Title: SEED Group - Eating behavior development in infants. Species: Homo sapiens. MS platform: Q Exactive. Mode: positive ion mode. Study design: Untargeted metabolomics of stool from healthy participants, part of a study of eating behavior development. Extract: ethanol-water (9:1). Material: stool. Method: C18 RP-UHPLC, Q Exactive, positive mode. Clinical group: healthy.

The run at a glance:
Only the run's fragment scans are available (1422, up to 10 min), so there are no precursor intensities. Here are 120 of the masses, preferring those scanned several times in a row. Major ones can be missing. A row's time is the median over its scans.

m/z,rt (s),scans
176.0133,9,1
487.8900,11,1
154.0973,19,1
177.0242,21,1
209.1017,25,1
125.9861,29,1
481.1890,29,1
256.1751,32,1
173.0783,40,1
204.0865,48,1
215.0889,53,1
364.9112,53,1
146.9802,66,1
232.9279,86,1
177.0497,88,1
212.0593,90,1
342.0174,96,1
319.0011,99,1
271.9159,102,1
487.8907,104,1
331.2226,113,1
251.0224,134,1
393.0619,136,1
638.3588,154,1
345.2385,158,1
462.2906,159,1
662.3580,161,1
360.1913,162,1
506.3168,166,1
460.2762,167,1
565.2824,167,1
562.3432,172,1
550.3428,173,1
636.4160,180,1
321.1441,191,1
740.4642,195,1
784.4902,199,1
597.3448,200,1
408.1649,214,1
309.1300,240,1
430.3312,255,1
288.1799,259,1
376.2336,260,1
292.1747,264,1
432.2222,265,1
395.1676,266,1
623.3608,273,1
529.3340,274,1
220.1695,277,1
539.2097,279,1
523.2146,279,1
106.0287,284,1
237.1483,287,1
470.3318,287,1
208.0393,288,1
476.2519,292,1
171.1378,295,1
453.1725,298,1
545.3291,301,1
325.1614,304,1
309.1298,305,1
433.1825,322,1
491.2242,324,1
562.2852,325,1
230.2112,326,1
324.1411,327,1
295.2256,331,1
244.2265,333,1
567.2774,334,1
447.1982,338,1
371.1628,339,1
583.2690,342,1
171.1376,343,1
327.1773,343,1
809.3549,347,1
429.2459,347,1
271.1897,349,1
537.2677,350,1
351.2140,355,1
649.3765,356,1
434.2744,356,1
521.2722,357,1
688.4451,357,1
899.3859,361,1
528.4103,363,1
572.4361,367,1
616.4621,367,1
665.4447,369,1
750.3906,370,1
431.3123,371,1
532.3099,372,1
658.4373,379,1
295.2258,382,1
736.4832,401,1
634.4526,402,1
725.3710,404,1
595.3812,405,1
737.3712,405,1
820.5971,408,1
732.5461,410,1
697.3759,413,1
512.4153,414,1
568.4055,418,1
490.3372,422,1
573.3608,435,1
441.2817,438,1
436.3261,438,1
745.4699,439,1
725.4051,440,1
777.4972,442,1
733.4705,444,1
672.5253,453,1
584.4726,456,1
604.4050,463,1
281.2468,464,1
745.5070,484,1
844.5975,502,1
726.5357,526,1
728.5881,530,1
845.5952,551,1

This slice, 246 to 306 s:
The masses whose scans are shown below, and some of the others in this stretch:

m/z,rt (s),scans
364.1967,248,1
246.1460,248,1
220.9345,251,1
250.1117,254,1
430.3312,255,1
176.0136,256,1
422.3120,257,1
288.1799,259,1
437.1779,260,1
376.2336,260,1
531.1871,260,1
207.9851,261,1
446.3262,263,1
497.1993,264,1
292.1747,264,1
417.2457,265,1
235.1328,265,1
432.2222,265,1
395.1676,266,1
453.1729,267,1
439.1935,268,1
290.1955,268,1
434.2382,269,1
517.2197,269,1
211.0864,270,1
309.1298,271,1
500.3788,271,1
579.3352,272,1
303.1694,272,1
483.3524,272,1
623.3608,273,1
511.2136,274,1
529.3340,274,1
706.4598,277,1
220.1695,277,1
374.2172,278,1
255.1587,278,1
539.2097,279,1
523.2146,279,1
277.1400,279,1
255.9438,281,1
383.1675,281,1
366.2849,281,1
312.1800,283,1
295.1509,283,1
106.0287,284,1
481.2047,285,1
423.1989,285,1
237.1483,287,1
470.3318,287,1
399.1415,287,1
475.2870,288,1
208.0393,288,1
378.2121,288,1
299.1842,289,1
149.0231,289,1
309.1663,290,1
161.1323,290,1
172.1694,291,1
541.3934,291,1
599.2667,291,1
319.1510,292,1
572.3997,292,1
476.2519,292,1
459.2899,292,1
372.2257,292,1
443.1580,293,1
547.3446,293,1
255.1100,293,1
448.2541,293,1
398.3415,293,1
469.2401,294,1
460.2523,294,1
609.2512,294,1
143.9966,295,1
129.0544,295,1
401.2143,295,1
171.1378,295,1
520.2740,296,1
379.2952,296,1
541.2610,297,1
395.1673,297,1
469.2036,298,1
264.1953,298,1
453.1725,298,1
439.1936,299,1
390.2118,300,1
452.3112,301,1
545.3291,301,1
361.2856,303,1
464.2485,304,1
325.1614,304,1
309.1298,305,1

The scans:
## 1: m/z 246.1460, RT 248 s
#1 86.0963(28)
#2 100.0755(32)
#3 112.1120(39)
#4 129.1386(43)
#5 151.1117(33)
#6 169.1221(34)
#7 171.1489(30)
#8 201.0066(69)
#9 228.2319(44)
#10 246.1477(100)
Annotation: Composition C13H21NNaO2+; not identified further. This ion alone may not settle the call.

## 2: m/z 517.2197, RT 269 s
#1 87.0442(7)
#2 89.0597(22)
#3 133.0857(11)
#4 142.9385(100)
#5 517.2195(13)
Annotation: Best ion formula, uncertain: C26H38NaO7S+. This ion alone may not settle the call. Some main peaks are unassigned, so the spectrum may be mixed.

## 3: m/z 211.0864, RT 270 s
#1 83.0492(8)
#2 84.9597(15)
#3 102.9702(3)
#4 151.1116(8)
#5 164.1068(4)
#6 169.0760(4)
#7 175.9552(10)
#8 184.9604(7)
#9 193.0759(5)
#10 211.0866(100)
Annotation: Best ion formula, uncertain: C13H11N2O+. May be an in-source fragment.

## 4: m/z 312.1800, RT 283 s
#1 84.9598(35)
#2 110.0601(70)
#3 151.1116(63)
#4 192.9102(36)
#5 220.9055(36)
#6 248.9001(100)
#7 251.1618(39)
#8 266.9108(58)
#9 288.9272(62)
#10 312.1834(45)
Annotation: Likely formula C16H25NO5 ([M+H]+, ion C16H26NO5+). Estimated probability 0.80.
Peaks:
- m/z 312.1834 C16H26NO5+ (precursor)
- m/z 151.1116 C10H15O+ (loss of C6H11NO4)
- m/z 110.0601 C6H8NO+

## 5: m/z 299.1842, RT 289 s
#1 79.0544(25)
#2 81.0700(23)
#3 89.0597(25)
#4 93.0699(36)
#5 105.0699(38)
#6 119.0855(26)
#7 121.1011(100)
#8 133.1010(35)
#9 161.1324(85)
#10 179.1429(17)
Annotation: Likely formula C16H26O5 ([M+H]+, ion C16H27O5+). Estimated probability 0.75.
Peaks:
- m/z 179.1429 C12H19O+ (loss of C4H8O4)
- m/z 161.1324 C12H17+ (loss of C4H10O5)
- m/z 121.1011 C9H13+ (loss of C7H14O5)
- m/z 119.0855 C9H11+ (loss of C7H16O5)
- m/z 105.0699 C8H9+ (loss of C8H18O5)
- m/z 93.0699 C7H9+
- m/z 89.0597 C4H9O2+
- m/z 81.0700 C6H9+
- m/z 79.0544 C6H7+

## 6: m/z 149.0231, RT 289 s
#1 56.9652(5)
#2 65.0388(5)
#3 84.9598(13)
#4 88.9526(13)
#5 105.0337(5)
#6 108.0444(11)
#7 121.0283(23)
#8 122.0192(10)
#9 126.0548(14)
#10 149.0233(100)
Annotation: Composition C8H5O3+; not identified further.

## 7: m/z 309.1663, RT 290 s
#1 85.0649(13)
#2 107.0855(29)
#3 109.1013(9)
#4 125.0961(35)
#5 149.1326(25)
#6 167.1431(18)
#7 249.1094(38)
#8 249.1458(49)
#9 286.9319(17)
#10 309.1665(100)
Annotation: Ranked ion formulas (unconfirmed): C12H25N2O7+, score 0.10. Neutral losses: C2H4O2 to 249.1458. Small ions: 149.1326 C11H17+, 109.1013 C8H13+, 107.0855 C8H11+.

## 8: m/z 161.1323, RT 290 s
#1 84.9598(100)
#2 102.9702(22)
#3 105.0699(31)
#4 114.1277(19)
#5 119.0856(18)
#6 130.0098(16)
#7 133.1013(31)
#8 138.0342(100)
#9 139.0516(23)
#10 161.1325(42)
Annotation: Best ion formula, uncertain: C12H17+. Some main peaks are unassigned, so the spectrum may be mixed.

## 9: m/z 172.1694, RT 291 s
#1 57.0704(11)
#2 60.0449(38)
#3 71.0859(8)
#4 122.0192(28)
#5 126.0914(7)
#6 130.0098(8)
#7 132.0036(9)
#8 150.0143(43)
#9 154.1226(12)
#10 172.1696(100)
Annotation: Likely formula C10H21NO ([M+H]+, ion C10H22NO+).

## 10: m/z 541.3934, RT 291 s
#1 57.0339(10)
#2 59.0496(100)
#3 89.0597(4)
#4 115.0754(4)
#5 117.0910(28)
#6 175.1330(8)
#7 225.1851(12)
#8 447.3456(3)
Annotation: PPG (9), C27H56O10, [M+H]+, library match (level 2). SMILES CC(O)COC(C)COC(C)COC(C)COC(C)COC(C)COC(C)COC(C)COC(C)CO. Belongs to Organic oxygen compounds > Organooxygen compounds.
Peaks:
- m/z 175.1330 C9H19O3+
- m/z 117.0910 C6H13O2+
- m/z 115.0754 C6H11O2+
- m/z 59.0496 C3H7O+
- m/z 57.0339 C3H5O+

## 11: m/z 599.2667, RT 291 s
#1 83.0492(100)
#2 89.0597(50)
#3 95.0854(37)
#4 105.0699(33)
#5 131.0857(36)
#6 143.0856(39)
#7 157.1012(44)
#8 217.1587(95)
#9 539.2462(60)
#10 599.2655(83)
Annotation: Best ion formula, uncertain: C27H44NaO13+. This ion alone may not settle the call. Estimated probability 0.64.
Peaks:
- m/z 599.2655 C27H44NaO13+ (precursor)
- m/z 539.2462 C25H40NaO11+ (loss of C2H4O2)
- m/z 217.1587 C15H21O+
- m/z 157.1012 C12H13+
- m/z 143.0856 C11H11+
- m/z 131.0857 C10H11+
- m/z 105.0699 C8H9+
- m/z 95.0854 C7H11+
- m/z 89.0597 C4H9O2+
- m/z 83.0492 C5H7O+

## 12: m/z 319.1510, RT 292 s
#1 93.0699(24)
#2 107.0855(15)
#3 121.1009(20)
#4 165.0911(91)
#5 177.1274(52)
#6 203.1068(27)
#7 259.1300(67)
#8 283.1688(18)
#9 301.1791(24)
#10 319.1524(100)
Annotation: Likely formula C16H24O5 ([M+Na]+, ion C16H24NaO5+). Estimated probability 0.87.
Peaks:
- m/z 319.1524 C16H24NaO5+ (precursor)
- m/z 259.1300 C14H20NaO3+ (loss of C2H4O2)
- m/z 203.1068 C13H15O2+
- m/z 177.1274 C12H17O+ (loss of C4H7NaO4)
- m/z 165.0911 C10H13O2+ (loss of C6H11NaO3)
- m/z 121.1009 C9H13+ (loss of C7H11NaO5)
- m/z 107.0855 C8H11+
- m/z 93.0699 C7H9+

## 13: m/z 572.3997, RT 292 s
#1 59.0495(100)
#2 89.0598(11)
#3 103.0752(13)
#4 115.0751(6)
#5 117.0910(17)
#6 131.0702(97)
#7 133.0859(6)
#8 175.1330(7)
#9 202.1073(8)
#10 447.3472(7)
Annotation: Likely formula C27H54O11 ([M+NH4]+, ion C27H58NO11+). Estimated probability 0.96.
Peaks:
- m/z 202.1073 C9H16NO4+
- m/z 175.1330 C9H19O3+
- m/z 131.0702 C6H11O3+
- m/z 117.0910 C6H13O2+
- m/z 115.0751 C6H11O2+
- m/z 103.0752 C5H11O2+
- m/z 89.0598 C4H9O2+
- m/z 59.0495 C3H7O+
Candidates for C27H54O11 [M+NH4]+, with the chance of each:
- CC(O)COC(C)COC(C)COC(C)COC(C)COC(C)COC(C)COC(C)COC(C)C(=O)O (in silico) 0.10
- CC(O)COC(C)COC(C)COC(C)C(=O)OC(C)COC(C)COC(C)COC(C)COC(C)CO 0.08
- CC(O)COC(C)COC(C)COC(C)COC(C)COC(C)COC(C)COC(C)COCCC(=O)O 0.07
- none of these 0.75

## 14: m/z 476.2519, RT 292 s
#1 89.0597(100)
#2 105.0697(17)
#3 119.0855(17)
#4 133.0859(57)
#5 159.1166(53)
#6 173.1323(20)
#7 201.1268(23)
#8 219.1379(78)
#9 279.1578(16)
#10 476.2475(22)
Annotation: Likely formula C22H34O10 ([M+NH4]+, ion C22H38NO10+). Estimated probability 0.94.
Peaks:
- m/z 476.2475 C22H38NO10+ (precursor)
- m/z 279.1578 C16H23O4+ (loss of C6H15NO6)
- m/z 219.1379 C14H19O2+
- m/z 201.1268 C14H17O+
- m/z 173.1323 C13H17+
- m/z 159.1166 C12H15+
- m/z 119.0855 C9H11+
- m/z 105.0697 C8H9+
- m/z 89.0597 C4H9O2+

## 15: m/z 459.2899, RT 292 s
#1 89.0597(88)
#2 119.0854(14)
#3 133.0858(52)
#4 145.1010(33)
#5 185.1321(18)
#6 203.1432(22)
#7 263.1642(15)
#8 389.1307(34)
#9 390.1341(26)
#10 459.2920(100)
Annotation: Small ions: 145.1010 C11H13+, 119.0854 C9H11+, 89.0597 C4H9O2+. Commonly read as 89.0597 (polyethylene glycol unit), though other structures fit.

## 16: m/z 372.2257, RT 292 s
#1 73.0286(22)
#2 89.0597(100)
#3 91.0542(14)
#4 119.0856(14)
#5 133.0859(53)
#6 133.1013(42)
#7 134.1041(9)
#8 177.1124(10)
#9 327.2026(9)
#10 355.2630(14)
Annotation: Small ions: 119.0856 C9H11+, 91.0542 C7H7+, 89.0597 C4H9O2+, 73.0286 C3H5O2+. Commonly read as 89.0597 (polyethylene glycol unit), though other structures fit.

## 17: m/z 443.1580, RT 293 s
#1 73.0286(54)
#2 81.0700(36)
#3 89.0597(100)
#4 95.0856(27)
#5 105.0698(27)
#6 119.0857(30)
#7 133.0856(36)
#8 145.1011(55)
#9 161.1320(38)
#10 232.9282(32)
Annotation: Small ions: 161.1320 C12H17+, 145.1011 C11H13+, 119.0857 C9H11+, 105.0698 C8H9+, 95.0856 C7H11+, 89.0597 C4H9O2+, 81.0700 C6H9+, 73.0286 C3H5O2+. Commonly read as 89.0597 (polyethylene glycol unit), though other structures fit.

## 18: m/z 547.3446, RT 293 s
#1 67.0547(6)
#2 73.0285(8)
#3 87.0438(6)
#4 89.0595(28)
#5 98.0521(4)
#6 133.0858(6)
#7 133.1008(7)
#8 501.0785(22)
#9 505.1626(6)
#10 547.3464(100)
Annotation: Likely formula C26H52O10 ([M+Na]+, ion C26H52NaO10+). This ion alone may not settle the call. Estimated probability 0.81.
Peaks:
- m/z 547.3464 C26H52NaO10+ (precursor)
- m/z 89.0595 C4H9O2+
- m/z 87.0438 C4H7O2+
- m/z 73.0285 C3H5O2+
- m/z 67.0547 C5H7+

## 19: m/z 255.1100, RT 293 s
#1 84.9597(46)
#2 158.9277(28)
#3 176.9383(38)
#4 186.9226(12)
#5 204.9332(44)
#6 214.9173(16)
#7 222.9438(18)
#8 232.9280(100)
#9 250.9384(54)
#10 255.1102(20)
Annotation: Likely inorganic or metal-containing ion. Estimated probability 0.80.

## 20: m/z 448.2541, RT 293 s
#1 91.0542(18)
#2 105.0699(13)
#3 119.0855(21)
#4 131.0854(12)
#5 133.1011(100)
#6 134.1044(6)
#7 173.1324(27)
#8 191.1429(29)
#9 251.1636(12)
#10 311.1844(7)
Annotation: Likely formula C21H34O9 ([M+NH4]+, ion C21H38NO9+). Estimated probability 0.97.
Peaks:
- m/z 311.1844 C17H27O5+ (loss of C4H11NO4)
- m/z 251.1636 C15H23O3+ (loss of C6H15NO6)
- m/z 191.1429 C13H19O+
- m/z 173.1324 C13H17+
- m/z 131.0854 C10H11+
- m/z 119.0855 C9H11+
- m/z 105.0699 C8H9+
- m/z 91.0542 C7H7+

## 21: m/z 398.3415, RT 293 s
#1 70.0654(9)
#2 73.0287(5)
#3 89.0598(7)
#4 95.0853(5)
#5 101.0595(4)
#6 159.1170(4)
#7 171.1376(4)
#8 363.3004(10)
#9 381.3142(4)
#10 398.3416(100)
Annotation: Best ion formula, uncertain: C27H44NO+. Estimated probability 0.68.
Peaks:
- m/z 398.3416 C27H44NO+ (precursor)
- m/z 381.3142 C27H41O+ (loss of NH3)
- m/z 159.1170 C12H15+
- m/z 95.0853 C7H11+
- m/z 70.0654 C4H8N+

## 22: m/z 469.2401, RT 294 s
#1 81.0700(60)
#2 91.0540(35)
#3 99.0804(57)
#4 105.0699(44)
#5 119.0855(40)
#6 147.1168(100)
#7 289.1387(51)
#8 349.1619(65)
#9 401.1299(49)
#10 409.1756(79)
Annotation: Small ions: 147.1168 C11H15+, 119.0855 C9H11+, 105.0699 C8H9+, 91.0540 C7H7+, 81.0700 C6H9+. Commonly read as 91.0540 (benzyl or tropylium), though other structures fit.

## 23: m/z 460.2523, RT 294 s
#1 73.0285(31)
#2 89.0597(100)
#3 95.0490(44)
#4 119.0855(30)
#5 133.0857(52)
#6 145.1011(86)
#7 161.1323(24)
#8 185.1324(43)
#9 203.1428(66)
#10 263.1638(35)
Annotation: Likely formula C22H34O9 ([M+NH4]+, ion C22H38NO9+). Estimated probability 0.88.
Peaks:
- m/z 263.1638 C16H23O3+ (loss of C6H15NO6)
- m/z 203.1428 C14H19O+
- m/z 185.1324 C14H17+
- m/z 161.1323 C12H17+
- m/z 145.1011 C11H13+
- m/z 119.0855 C9H11+
- m/z 95.0490 C6H7O+
- m/z 89.0597 C4H9O2+
- m/z 73.0285 C3H5O2+

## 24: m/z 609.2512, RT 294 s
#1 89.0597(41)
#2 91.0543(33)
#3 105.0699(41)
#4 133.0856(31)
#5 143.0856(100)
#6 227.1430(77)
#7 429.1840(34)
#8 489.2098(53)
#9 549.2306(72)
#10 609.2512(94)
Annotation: Likely formula C28H42O13 ([M+Na]+, ion C28H42NaO13+). Estimated probability 0.83.
Peaks:
- m/z 609.2512 C28H42NaO13+ (precursor)
- m/z 549.2306 C26H38NaO11+ (loss of C2H4O2)
- m/z 227.1430 C16H19O+
- m/z 143.0856 C11H11+
- m/z 105.0699 C8H9+
- m/z 91.0543 C7H7+
- m/z 89.0597 C4H9O2+

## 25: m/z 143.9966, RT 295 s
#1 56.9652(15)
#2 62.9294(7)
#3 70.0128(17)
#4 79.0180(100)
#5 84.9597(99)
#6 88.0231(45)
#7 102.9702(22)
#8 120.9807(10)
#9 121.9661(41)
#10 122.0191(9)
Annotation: Small ions: 79.0180 C5H3O+.

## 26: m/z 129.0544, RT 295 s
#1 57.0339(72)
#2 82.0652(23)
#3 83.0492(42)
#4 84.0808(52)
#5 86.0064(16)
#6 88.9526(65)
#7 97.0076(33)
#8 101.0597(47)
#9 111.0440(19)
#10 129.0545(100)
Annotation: Neutral losses: H2O to 111.0440, CO to 101.0597, CH2O2 to 83.0492. Small ions: 57.0339 C3H5O+.

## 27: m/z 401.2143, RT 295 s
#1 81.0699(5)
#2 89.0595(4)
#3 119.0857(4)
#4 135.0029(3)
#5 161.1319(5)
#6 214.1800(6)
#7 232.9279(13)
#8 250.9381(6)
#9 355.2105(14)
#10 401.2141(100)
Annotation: Neutral losses: CH2O2 to 355.2105. Small ions: 161.1319 C12H17+, 119.0857 C9H11+, 89.0595 C4H9O2+, 81.0699 C6H9+. Commonly read as 89.0595 (polyethylene glycol unit), though other structures fit.

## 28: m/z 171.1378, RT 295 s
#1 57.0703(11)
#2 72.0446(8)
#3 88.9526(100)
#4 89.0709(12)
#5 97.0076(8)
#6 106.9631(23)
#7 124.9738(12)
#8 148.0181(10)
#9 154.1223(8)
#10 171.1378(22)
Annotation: Composition C10H19O2+; not identified further. A better scan would help confirm this. Some main peaks are unassigned, so the spectrum may be mixed.

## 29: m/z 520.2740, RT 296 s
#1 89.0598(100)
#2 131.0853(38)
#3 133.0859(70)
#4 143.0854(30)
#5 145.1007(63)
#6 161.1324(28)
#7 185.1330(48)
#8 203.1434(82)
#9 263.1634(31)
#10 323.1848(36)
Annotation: Composition C24H42NO11+; not identified further. Estimated probability 0.97.
Peaks:
- m/z 323.1848 C18H27O5+ (loss of C6H15NO6)
- m/z 263.1634 C16H23O3+
- m/z 203.1434 C14H19O+
- m/z 185.1330 C14H17+
- m/z 161.1324 C12H17+
- m/z 145.1007 C11H13+
- m/z 143.0854 C11H11+
- m/z 131.0853 C10H11+
- m/z 89.0598 C4H9O2+

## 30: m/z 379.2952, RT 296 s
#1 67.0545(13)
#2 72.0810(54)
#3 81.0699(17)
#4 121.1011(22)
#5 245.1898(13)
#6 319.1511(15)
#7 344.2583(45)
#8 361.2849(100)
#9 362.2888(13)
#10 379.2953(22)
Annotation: Likely formula C22H38N2O3 ([M+H]+, ion C22H39N2O3+). Estimated probability 0.88.
Peaks:
- m/z 379.2953 C22H39N2O3+ (precursor)
- m/z 361.2849 C22H37N2O2+ (loss of H2O)
- m/z 344.2583 C22H34NO2+ (loss of H2O + NH3)
- m/z 245.1898 C17H25O+ (loss of C5H14N2O2)
- m/z 121.1011 C9H13+
- m/z 81.0699 C6H9+
- m/z 72.0810 C4H10N+
- m/z 67.0545 C5H7+

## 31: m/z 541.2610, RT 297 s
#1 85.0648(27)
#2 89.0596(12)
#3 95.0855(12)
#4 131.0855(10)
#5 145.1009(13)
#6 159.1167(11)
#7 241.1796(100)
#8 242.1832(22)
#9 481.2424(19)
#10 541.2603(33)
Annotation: Best ion formula, uncertain: C27H41O11+. A better scan would help confirm this. Estimated probability 0.57.
Peaks:
- m/z 541.2603 C27H41O11+ (precursor)
- m/z 481.2424 C25H37O9+ (loss of C2H4O2)
- m/z 241.1796 C14H25O3+
- m/z 159.1167 C12H15+
- m/z 145.1009 C11H13+
- m/z 131.0855 C10H11+
- m/z 95.0855 C7H11+
- m/z 89.0596 C4H9O2+
- m/z 85.0648 C5H9O+

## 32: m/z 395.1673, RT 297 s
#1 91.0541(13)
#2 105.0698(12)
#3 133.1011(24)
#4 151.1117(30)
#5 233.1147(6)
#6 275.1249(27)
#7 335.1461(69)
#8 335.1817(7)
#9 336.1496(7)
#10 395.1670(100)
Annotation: Likely formula C18H28O8 ([M+Na]+, ion C18H28NaO8+). Estimated probability 0.98. Likely class: Carboxylic acids and derivatives.
Peaks:
- m/z 395.1670 C18H28NaO8+ (precursor)
- m/z 335.1461 C16H24NaO6+ (loss of C2H4O2)
- m/z 275.1249 C14H20NaO4+ (loss of C4H8O4)
- m/z 233.1147 C12H18NaO3+ (loss of C6H10O5)
- m/z 151.1117 C10H15O+
- m/z 105.0698 C8H9+
- m/z 91.0541 C7H7+

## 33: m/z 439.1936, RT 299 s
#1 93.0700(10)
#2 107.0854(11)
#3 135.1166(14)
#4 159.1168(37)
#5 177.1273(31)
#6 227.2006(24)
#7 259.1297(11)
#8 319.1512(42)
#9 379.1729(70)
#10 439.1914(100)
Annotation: Likely formula C20H32O9 ([M+Na]+, ion C20H32NaO9+). Estimated probability 0.97. Likely class: Carboxylic acids and derivatives.
Peaks:
- m/z 439.1914 C20H32NaO9+ (precursor)
- m/z 379.1729 C18H28NaO7+ (loss of C2H4O2)
- m/z 319.1512 C16H24NaO5+ (loss of C4H8O4)
- m/z 259.1297 C14H20NaO3+ (loss of C6H12O6)
- m/z 227.2006 C14H27O2+
- m/z 177.1273 C12H17O+
- m/z 159.1168 C12H15+
- m/z 135.1166 C10H15+
- m/z 107.0854 C8H11+
- m/z 93.0700 C7H9+

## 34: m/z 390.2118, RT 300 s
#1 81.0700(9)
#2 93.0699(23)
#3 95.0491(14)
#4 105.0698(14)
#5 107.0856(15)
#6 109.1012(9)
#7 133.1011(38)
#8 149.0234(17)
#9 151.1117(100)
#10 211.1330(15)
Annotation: Elutes with scan 32, and the two masses fit one molecule, C18H28O8, as [M+Na]+ there and [M+NH4]+ here. So this ion is probably C18H32NO8+.
Peaks:
- m/z 211.1330 C12H19O3+ (loss of C6H13NO5)
- m/z 151.1117 C10H15O+
- m/z 149.0234 C8H5O3+
- m/z 109.1012 C8H13+
- m/z 107.0856 C8H11+
- m/z 105.0698 C8H9+
- m/z 95.0491 C6H7O+
- m/z 93.0699 C7H9+
- m/z 81.0700 C6H9+

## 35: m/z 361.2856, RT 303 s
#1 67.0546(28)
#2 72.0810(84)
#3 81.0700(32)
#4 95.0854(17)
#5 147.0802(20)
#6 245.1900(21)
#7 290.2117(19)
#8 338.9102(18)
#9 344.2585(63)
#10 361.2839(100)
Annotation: Composition C22H37N2O2+; not identified further. Estimated probability 0.99.
Peaks:
- m/z 361.2839 C22H37N2O2+ (precursor)
- m/z 344.2585 C22H34NO2+ (loss of NH3)
- m/z 290.2117 C18H28NO2+ (loss of C4H9N)
- m/z 245.1900 C17H25O+ (loss of C5H12N2O)
- m/z 147.0802 C10H11O+
- m/z 95.0854 C7H11+
- m/z 81.0700 C6H9+
- m/z 72.0810 C4H10N+
- m/z 67.0546 C5H7+

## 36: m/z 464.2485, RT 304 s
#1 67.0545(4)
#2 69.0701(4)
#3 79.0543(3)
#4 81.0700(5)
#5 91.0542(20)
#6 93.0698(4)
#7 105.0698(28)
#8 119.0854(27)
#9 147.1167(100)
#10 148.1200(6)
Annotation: Likely formula C21H34O10 ([M+NH4]+, ion C21H38NO10+). Estimated probability 0.95. Likely class: Carboxylic acids and derivatives.
Peaks:
- m/z 147.1167 C11H15+
- m/z 119.0854 C9H11+
- m/z 105.0698 C8H9+
- m/z 91.0542 C7H7+
- m/z 81.0700 C6H9+
- m/z 67.0545 C5H7+

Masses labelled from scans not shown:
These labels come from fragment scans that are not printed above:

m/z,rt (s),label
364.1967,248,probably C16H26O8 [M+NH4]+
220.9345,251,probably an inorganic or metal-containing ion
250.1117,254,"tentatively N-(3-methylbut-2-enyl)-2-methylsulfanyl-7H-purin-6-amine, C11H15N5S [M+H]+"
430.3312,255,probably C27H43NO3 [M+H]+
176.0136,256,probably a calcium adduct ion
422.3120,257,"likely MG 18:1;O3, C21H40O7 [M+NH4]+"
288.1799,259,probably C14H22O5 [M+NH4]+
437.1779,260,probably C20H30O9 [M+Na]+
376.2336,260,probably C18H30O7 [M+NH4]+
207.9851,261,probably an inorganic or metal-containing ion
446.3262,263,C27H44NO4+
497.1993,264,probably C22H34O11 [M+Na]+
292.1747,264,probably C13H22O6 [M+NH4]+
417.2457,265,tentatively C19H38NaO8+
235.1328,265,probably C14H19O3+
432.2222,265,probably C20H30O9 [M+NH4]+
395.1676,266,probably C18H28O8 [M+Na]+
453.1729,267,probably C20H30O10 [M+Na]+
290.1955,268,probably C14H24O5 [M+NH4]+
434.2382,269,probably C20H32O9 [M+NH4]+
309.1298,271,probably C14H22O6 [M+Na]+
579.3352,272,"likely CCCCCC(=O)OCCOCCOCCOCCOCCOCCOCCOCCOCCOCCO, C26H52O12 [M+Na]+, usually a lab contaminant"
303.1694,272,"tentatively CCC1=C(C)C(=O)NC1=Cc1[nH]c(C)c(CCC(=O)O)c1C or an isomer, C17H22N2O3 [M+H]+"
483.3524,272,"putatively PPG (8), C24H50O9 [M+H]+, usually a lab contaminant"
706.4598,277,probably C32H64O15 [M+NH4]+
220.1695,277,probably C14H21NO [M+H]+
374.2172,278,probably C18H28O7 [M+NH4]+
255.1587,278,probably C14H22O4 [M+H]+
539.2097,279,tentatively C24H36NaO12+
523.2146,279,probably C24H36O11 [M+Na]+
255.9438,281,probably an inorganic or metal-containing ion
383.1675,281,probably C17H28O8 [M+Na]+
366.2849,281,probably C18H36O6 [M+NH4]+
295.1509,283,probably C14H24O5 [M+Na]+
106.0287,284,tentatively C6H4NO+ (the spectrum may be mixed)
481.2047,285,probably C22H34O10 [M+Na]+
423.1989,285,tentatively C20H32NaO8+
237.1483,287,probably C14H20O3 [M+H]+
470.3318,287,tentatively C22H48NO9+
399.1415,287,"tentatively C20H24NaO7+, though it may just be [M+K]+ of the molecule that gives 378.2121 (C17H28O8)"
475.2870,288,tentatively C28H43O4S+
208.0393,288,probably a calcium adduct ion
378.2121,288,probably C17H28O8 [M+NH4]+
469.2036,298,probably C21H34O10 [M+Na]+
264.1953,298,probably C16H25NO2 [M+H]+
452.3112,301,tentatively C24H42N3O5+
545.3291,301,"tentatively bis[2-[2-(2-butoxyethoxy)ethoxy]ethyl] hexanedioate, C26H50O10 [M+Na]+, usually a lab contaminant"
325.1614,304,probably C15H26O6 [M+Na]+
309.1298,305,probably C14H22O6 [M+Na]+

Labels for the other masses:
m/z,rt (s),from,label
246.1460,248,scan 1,probably C13H21NNaO2+
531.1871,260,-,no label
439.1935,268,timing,probably [M+Na]+ of the molecule that gives 434.2382 (C20H32O9)
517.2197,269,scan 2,tentatively C26H38NaO7S+ (the spectrum may be mixed)
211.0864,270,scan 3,tentatively C13H11N2O+
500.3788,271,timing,"probably [M+NH4]+ of the molecule that gives 483.3524 (putatively PPG (8)), usually a lab contaminant"
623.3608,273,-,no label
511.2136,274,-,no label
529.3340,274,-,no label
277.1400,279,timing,probably [M+Na]+ of the molecule that gives 255.1587 (C14H22O4)
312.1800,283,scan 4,probably C16H25NO5 [M+H]+
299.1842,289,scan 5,probably C16H26O5 [M+H]+
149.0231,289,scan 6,probably C8H5O3+
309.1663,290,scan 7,no label
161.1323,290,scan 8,tentatively C12H17+ (the spectrum may be mixed)
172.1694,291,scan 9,probably C10H21NO [M+H]+
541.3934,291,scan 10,"putatively PPG (9), C27H56O10 [M+H]+, usually a lab contaminant"
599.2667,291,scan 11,tentatively C27H44NaO13+
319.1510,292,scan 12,probably C16H24O5 [M+Na]+
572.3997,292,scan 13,probably C27H54O11 [M+NH4]+
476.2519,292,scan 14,probably C22H34O10 [M+NH4]+
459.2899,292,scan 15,no label
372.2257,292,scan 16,no label
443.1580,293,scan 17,no label
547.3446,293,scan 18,probably C26H52O10 [M+Na]+
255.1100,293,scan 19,probably an inorganic or metal-containing ion
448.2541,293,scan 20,probably C21H34O9 [M+NH4]+
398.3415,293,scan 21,tentatively C27H44NO+
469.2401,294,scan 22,no label
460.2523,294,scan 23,probably C22H34O9 [M+NH4]+
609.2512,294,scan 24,probably C28H42O13 [M+Na]+
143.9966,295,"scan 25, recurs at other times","no label (perhaps background, or a peak's tail)"
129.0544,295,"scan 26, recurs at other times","no label (perhaps background, or a peak's tail)"
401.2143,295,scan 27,no label
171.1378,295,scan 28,probably C10H19O2+ (the spectrum may be mixed)
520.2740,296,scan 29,C24H42NO11+
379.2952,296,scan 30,probably C22H38N2O3 [M+H]+
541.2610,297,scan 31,tentatively C27H41O11+
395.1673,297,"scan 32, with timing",probably [M+Na]+ of the molecule that gives 390.2118 (C18H28O8)
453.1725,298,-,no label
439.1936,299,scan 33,probably C20H32O9 [M+Na]+
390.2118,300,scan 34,probably C18H28O8 [M+NH4]+
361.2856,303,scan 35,C22H37N2O2+
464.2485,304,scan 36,probably C21H34O10 [M+NH4]+

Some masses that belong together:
- At 269 s, 2 masses probably come from one molecule, C20H32O9: 434.2382 [M+NH4]+ and 439.1935 [M+Na]+.
- At 272 s, 2 masses probably come from one molecule, putatively PPG (8) (C24H50O9), usually a lab contaminant: 483.3524 [M+H]+ and 500.3788 [M+NH4]+.
- At 278 s, 2 masses probably come from one molecule, C14H22O4: 255.1587 [M+H]+ and 277.1400 [M+Na]+.
- At 300 s, 2 masses probably come from one molecule, C18H28O8: 390.2118 [M+NH4]+ and 395.1673 [M+Na]+.